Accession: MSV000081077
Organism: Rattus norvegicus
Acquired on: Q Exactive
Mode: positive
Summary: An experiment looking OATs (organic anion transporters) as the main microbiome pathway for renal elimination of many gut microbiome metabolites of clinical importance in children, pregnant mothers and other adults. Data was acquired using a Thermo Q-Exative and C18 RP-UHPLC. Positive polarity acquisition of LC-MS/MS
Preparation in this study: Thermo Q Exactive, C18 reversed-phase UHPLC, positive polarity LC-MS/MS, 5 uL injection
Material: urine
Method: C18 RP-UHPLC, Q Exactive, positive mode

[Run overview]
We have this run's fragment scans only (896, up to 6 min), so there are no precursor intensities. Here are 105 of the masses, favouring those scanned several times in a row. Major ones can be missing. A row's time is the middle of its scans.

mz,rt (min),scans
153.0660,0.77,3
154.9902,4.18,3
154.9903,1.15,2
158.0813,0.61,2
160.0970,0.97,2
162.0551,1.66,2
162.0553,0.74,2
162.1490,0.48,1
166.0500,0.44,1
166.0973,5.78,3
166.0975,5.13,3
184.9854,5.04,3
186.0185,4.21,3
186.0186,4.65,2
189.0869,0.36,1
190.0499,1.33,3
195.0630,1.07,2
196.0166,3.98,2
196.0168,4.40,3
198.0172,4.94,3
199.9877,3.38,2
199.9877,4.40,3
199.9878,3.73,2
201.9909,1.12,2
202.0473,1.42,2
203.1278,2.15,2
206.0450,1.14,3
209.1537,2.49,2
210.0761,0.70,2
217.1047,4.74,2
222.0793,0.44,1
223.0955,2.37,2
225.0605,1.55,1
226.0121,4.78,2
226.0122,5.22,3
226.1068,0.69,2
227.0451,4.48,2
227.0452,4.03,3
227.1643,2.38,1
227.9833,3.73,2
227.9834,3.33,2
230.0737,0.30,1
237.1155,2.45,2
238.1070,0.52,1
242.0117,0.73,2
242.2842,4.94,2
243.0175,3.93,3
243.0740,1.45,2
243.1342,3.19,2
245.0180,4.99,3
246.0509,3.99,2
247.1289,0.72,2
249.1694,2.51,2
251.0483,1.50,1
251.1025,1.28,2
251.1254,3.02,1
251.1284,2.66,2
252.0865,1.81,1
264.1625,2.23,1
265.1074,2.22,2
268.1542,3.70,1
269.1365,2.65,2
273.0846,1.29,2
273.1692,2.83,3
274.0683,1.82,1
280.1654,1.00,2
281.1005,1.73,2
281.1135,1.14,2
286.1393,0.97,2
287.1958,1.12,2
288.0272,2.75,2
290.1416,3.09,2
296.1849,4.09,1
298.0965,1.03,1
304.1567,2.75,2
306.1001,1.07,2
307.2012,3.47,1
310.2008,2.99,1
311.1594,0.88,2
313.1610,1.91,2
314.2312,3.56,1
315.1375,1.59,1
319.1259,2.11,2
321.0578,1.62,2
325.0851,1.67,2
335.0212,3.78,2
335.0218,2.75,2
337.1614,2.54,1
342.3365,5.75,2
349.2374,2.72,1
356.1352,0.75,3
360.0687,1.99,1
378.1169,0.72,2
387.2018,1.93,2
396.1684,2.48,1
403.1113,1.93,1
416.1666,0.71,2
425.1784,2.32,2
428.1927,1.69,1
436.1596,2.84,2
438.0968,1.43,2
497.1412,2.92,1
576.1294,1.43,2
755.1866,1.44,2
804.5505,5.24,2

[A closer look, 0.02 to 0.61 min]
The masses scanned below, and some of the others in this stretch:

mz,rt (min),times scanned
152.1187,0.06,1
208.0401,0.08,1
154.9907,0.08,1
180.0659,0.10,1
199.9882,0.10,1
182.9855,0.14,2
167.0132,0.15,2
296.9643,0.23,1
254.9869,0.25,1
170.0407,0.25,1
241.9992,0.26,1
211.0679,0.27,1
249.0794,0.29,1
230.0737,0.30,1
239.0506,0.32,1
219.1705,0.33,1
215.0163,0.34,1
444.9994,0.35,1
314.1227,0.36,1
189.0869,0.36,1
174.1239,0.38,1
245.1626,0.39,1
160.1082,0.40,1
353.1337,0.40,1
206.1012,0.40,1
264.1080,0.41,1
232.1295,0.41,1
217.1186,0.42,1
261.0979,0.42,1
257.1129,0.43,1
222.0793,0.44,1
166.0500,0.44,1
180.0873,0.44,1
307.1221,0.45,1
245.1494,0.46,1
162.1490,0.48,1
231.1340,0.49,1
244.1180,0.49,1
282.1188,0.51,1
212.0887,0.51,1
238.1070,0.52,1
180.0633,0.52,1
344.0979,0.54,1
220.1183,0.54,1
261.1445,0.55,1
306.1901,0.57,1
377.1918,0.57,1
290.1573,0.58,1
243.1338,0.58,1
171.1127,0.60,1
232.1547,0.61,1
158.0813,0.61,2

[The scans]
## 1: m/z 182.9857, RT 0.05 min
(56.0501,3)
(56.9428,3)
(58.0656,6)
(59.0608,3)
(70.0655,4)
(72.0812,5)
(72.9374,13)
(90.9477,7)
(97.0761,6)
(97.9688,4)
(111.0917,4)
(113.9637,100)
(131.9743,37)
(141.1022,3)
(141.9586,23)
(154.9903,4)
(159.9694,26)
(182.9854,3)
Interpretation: Reads as inorganic or metal-containing ion.

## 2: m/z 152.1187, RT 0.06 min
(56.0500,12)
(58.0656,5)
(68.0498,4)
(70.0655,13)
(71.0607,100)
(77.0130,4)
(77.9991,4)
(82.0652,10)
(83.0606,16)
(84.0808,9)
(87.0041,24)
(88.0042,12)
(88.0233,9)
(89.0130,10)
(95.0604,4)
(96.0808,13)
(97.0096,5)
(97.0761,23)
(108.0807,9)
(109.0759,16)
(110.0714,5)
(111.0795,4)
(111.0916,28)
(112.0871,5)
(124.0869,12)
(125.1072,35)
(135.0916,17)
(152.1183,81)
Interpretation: Ion formula C8H14N3+; adduct and structure open.
Annotated peaks: 56.0500 C3H6N+ (loss of C5H8N2); 58.0656 C3H8N+ (loss of C5H6N2); 68.0498 C4H6N+ (loss of C4H8N2); 70.0655 C4H8N+ (loss of C4H6N2); 71.0607 C3H7N2+ (loss of C5H7N); 77.0130 C4HN2+; 82.0652 C5H8N+ (loss of C3H6N2); 83.0606 C4H7N2+ (loss of C4H7N); 84.0808 C5H10N+ (loss of C3H4N2); 95.0604 C5H7N2+ (loss of C3H7N); 96.0808 C6H10N+ (loss of C2H4N2); 97.0761 C5H9N2+ (loss of C3H5N); 108.0807 C7H10N+ (loss of CH4N2); 109.0759 C6H9N2+ (loss of C2H5N); 110.0714 C5H8N3+ (loss of C3H6); 111.0916 C6H11N2+ (loss of C2H3N); 112.0871 C5H10N3+ (loss of C3H4); 124.0869 C6H10N3+ (loss of C2H4); 125.1072 C7H13N2+ (loss of HCN); 135.0916 C8H11N2+ (loss of NH3); 152.1183 C8H14N3+ (precursor)

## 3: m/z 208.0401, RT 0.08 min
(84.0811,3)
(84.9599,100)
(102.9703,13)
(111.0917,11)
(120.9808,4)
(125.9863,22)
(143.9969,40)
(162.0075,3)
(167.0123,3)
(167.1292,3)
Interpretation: Likely calcium adduct ion: CaC7H10N3O2+.

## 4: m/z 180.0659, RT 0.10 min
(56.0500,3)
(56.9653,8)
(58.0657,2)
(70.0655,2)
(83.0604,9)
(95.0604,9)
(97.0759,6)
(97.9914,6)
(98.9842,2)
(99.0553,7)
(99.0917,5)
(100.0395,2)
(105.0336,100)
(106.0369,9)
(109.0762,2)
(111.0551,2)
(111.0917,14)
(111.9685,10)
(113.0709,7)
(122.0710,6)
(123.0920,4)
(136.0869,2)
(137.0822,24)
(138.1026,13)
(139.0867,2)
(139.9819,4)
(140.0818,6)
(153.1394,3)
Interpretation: Ion formula C9H10NO3+; adduct and structure open. Class: Benzene and substituted derivatives.
Annotated peaks: 105.0336 C7H5O+ (loss of C2H5NO2)

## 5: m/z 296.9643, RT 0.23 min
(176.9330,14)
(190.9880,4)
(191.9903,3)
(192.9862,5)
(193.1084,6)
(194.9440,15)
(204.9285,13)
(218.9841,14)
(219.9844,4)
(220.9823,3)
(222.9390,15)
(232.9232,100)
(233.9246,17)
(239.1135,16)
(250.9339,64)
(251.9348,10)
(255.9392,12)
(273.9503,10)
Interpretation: Reads as inorganic or metal-containing ion.

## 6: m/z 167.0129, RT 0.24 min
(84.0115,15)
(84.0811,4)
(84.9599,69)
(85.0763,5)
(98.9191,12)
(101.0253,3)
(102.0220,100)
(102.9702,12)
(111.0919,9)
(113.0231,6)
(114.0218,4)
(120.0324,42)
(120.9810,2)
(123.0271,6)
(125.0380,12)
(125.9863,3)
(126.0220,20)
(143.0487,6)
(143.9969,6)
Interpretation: Likely calcium adduct ion: CaC5H7N2O2+. This scan alone may not settle the call.

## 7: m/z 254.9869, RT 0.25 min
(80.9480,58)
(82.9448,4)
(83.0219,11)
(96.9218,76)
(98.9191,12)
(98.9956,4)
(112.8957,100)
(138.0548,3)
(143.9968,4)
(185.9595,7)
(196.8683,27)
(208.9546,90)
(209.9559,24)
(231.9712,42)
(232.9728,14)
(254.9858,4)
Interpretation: Reads as inorganic or metal-containing ion.

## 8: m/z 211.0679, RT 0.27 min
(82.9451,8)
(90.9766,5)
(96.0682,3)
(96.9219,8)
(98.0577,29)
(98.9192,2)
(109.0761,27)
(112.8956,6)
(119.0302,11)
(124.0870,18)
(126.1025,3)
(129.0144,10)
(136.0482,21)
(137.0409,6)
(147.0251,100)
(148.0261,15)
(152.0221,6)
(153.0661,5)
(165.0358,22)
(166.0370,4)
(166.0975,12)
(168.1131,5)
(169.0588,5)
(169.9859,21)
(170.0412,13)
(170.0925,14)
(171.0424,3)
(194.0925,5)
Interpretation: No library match. No confident formula. Fragments with one fitting formula: 109.0761 C6H9N2+.

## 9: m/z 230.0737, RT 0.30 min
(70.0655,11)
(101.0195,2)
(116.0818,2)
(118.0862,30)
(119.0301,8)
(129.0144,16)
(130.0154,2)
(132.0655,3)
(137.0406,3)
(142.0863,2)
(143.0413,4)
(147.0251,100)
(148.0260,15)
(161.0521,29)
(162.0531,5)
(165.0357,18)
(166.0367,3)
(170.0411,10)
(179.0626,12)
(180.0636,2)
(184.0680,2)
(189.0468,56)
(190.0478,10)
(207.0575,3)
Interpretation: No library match. No confident formula.

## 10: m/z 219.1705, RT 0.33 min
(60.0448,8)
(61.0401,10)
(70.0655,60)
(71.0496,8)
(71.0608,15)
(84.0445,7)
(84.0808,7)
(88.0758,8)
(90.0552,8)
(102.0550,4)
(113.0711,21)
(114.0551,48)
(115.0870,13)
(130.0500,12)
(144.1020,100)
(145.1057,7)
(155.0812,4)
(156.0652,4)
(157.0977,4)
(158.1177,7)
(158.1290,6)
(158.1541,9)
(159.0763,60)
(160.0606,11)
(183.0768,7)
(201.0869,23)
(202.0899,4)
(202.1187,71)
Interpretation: Tentative composition C10H23N2O3+.
Annotated peaks: 60.0448 C2H6NO+; 70.0655 C4H8N+; 71.0496 C4H7O+; 71.0608 C3H7N2+; 84.0445 C4H6NO+; 84.0808 C5H10N+; 88.0758 C4H10NO+; 90.0552 C3H8NO2+; 113.0711 C5H9N2O+; 114.0551 C5H8NO2+; 115.0870 C5H11N2O+; 144.1020 C7H14NO2+ (loss of C3H9NO); 158.1177 C8H16NO2+ (loss of C2H7NO); 158.1541 C9H20NO+ (loss of CH3NO2)

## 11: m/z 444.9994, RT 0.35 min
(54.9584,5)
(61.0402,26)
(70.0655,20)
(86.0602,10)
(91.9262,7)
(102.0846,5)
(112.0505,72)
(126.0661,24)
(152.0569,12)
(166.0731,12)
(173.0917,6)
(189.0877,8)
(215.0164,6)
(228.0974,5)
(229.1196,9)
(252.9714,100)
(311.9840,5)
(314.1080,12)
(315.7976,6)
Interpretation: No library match. No confident formula. Fragments with one fitting formula: 173.0917 C7H13N2O3+, 126.0661 C5H8N3O+, 112.0505 C4H6N3O+, 86.0602 C4H8NO+, 70.0655 C4H8N+.

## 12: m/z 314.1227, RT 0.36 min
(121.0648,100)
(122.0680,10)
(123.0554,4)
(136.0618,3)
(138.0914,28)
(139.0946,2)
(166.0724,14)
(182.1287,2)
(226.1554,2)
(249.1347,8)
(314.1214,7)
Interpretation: Tentative composition C14H20NO7+. The call may need more than this one scan.
Annotated peaks: 121.0648 C8H9O+; 138.0914 C8H12NO+; 314.1214 C14H20NO7+ (precursor)

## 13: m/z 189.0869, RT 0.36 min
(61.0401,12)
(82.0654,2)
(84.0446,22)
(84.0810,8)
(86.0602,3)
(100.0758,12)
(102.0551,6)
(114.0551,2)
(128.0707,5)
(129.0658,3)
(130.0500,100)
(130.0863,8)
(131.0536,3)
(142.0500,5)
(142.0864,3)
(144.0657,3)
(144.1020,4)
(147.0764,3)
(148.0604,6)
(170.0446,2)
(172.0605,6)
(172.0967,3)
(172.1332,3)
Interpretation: Likely Aceglutamide, CC(=O)NC(CCC(N)=O)C(=O)O (C7H12N2O4, [M+H]+). Class: Carboxylic acids and derivatives.
Possible structures for C7H12N2O4 [M+H]+ (probability): Aceglutamide, CC(=O)NC(CCC(N)=O)C(=O)O 0.74; none of these 0.26
Annotated peaks: 84.0446 C4H6NO+; 84.0810 C5H10N+; 100.0758 C5H10NO+ (loss of C2H3NO3); 102.0551 C4H8NO2+ (loss of C3H5NO2); 128.0707 C6H10NO2+ (loss of CH3NO2); 130.0500 C5H8NO3+ (loss of C2H5NO); 130.0863 C6H12NO2+ (loss of CHNO2); 142.0500 C6H8NO3+ (loss of CH5NO); 148.0604 C5H10NO4+ (loss of C2H3N); 172.0605 C7H10NO4+ (loss of NH3)

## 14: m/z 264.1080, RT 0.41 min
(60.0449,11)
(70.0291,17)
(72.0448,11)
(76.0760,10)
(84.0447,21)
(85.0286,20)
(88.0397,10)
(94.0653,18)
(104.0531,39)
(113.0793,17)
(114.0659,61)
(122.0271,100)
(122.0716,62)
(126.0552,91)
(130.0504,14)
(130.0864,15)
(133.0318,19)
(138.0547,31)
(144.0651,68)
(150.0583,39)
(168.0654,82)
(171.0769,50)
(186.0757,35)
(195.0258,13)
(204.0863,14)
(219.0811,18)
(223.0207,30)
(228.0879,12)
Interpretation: Tentative composition C10H18NO7+.

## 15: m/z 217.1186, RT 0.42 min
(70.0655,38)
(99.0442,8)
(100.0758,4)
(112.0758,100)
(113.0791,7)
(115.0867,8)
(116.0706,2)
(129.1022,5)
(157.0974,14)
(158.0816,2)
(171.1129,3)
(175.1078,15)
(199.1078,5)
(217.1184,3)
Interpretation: 2,5-Bis(acetylamino)pentanoic acid, C9H16N2O4, [M+H]+, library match (level 2). SMILES CC(=O)NCCCC(NC(C)=O)C(=O)O. Belongs to Organic acids and derivatives / Carboxylic acids and derivatives.
Annotated peaks: 70.0655 C4H8N+; 112.0758 C6H10NO+; 115.0867 C5H11N2O+; 116.0706 C5H10NO2+; 129.1022 C6H13N2O+ (loss of C3H4O3); 157.0974 C7H13N2O2+ (loss of C2H4O2); 158.0816 C7H12NO3+ (loss of C2H5NO); 171.1129 C8H15N2O2+ (loss of CH2O2); 175.1078 C7H15N2O3+ (loss of C2H2O); 199.1078 C9H15N2O3+ (loss of H2O); 217.1184 C9H17N2O4+ (precursor)

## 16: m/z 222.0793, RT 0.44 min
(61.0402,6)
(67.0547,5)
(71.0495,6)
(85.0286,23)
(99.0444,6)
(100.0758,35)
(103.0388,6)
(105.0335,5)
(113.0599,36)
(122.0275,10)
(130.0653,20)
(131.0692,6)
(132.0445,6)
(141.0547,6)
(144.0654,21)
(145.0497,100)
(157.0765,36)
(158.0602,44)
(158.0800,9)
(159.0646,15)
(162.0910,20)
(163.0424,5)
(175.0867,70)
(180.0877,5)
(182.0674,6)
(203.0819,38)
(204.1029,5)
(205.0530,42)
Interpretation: Tentative composition C8H16NO4S+. The call may need more than this one scan.
Annotated peaks: 67.0547 C5H7+; 71.0495 C4H7O+; 85.0286 C4H5O2+; 99.0444 C5H7O2+; 103.0388 C4H7O3+; 105.0335 C7H5O+; 113.0599 C6H9O2+; 141.0547 C7H9O3+; 145.0497 C6H9O4+ (loss of C2H7NS); 163.0424 C6H11O3S+ (loss of C2H5NO); 205.0530 C8H13O4S+ (loss of NH3)

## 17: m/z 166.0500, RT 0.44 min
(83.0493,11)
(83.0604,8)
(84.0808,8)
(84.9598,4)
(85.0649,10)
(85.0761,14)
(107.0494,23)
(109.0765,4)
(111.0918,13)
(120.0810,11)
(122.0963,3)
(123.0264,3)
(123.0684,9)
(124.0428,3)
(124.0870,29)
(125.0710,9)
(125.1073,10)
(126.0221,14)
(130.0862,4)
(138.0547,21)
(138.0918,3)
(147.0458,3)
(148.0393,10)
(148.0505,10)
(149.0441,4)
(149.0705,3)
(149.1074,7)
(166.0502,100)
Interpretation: Likely formula C8H7NO3 ([M+H]+, ion C8H8NO3+).

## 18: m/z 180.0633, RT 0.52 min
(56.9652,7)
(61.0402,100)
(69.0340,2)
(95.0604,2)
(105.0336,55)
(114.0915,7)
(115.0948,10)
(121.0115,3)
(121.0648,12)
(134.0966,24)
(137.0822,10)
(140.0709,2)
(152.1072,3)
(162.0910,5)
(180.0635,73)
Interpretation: Ion formula C7H11NNaO3+; adduct and structure open. This ion alone may not settle the call.

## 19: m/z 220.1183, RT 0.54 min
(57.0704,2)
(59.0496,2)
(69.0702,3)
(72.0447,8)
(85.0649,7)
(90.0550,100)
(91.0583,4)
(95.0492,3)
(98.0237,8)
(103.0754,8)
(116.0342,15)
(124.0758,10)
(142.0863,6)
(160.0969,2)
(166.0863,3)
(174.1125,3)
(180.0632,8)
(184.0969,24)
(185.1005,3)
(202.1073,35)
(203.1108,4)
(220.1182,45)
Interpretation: Neutral formula C9H17NO5 ([M+H]+); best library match pantothenic acid, SMILES C(O)(C(=O)NCCC(=O)O)C(C)(C)CO. Belongs to Organooxygen compounds.
Annotated peaks: 57.0704 C4H9+; 59.0496 C3H7O+; 69.0702 C5H9+; 72.0447 C3H6NO+; 85.0649 C5H9O+; 90.0550 C3H8NO2+; 95.0492 C6H7O+; 98.0237 C4H4NO2+; 103.0754 C5H11O2+ from *C(O)C(C)(C)CO; 116.0342 C4H6NO3+ from *C(=O)NCCC(=O)O; 124.0758 C7H10NO+; 142.0863 C7H12NO2+ (loss of C2H6O3); 160.0969 C7H14NO3+ from *CNC(=O)C(O)C(C)(C)CO; 166.0863 C9H12NO2+ (loss of 3 H2O); 174.1125 C8H16NO3+ (loss of CH2O2); 184.0969 C9H14NO3+ (loss of 2 H2O); 202.1073 C9H16NO4+ (loss of H2O); 220.1182 C9H18NO5+ (precursor)

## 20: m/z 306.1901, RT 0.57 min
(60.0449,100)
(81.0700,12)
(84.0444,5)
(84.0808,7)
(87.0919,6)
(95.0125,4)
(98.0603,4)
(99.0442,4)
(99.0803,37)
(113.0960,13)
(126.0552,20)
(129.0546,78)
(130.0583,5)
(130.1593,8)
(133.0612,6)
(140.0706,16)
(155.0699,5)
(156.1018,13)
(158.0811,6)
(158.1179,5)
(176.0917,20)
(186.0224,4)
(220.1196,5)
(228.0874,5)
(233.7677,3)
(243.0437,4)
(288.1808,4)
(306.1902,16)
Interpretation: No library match. Ranked ion formulas (unconfirmed): C14H28NO6+, score 0.81. Top candidate: [M+H]+ of C14H27NO6. Under C14H28NO6+: assigned product ions: 288.1808 C14H26NO5+, 176.0917 C7H14NO4+, 158.1179 C8H16NO2+, 158.0811 C7H12NO3+, 156.1018 C8H14NO2+, 155.0699 C8H11O3+, 140.0706 C7H10NO2+, 130.1593 C8H20N+, 129.0546 C6H9O3+, 126.0552 C6H8NO2+, 113.0960 C7H13O+, 99.0803 C6H11O+, 99.0442 C5H7O2+, 98.0603 C5H8NO+, 84.0808 C5H10N+, 84.0444 C4H6NO+, 81.0700 C6H9+, 60.0449 C2H6NO+.

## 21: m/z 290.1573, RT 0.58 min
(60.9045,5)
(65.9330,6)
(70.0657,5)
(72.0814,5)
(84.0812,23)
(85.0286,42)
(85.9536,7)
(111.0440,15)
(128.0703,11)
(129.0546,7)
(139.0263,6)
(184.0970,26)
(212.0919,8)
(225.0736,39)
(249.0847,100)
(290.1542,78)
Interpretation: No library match. No confident formula. Fragments with one fitting formula: 85.0286 C4H5O2+, 84.0812 C5H10N+, 72.0814 C4H10N+, 70.0657 C4H8N+.

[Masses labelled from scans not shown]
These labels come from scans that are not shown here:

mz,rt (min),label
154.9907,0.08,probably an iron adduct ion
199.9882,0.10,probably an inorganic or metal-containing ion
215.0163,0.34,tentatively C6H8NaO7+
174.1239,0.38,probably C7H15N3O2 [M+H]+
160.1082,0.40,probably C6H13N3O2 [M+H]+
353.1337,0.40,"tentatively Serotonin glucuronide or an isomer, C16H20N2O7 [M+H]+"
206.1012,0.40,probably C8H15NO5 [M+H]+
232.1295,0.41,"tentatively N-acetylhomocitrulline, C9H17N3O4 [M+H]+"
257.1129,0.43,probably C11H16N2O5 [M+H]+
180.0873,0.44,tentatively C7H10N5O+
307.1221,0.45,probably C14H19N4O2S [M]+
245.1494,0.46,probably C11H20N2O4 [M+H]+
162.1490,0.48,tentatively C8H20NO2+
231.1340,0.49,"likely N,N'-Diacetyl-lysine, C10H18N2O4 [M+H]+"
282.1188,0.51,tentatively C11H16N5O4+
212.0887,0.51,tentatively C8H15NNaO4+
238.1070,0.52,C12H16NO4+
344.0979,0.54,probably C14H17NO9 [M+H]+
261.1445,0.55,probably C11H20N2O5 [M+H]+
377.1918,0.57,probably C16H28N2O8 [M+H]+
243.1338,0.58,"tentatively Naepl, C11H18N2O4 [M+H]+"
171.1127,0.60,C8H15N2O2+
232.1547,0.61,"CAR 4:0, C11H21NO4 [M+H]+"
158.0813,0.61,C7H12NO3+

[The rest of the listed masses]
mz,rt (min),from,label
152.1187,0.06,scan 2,C8H14N3+
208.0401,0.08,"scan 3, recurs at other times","probably a calcium adduct ion (perhaps background, or a peak's tail)"
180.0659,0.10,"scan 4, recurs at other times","C9H10NO3+ (perhaps background, or a peak's tail)"
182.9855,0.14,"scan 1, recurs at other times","probably an inorganic or metal-containing ion (perhaps background, or a peak's tail)"
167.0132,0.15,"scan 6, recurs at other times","probably a calcium adduct ion (perhaps background, or a peak's tail)"
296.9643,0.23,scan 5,probably an inorganic or metal-containing ion
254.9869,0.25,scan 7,probably an inorganic or metal-containing ion
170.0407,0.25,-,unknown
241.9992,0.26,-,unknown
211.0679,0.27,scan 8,unknown
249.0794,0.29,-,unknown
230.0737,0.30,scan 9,unknown
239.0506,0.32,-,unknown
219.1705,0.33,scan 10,tentatively C10H23N2O3+
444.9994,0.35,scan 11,unknown
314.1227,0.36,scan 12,tentatively C14H20NO7+
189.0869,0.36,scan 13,"likely Aceglutamide, C7H12N2O4 [M+H]+"
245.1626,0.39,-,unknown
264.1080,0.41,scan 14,tentatively C10H18NO7+
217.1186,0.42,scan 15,"putatively 2,5-Bis(acetylamino)pentanoic acid, C9H16N2O4 [M+H]+"
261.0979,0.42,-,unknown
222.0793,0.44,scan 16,tentatively C8H16NO4S+
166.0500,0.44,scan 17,probably C8H7NO3 [M+H]+
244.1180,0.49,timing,probably [M+H-NH3]+ of the molecule that gives 261.1445 (C11H20N2O5)
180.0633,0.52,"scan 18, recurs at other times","probably C7H11NNaO3+ (perhaps background, or a peak's tail)"
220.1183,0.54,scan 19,"putatively pantothenic acid, C9H17NO5 [M+H]+"
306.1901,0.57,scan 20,unknown
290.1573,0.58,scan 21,unknown

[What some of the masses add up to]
- At 0.55 min, 2 masses probably come from one molecule, C11H20N2O5: 261.1445 [M+H]+ and 244.1180 [M+H-NH3]+.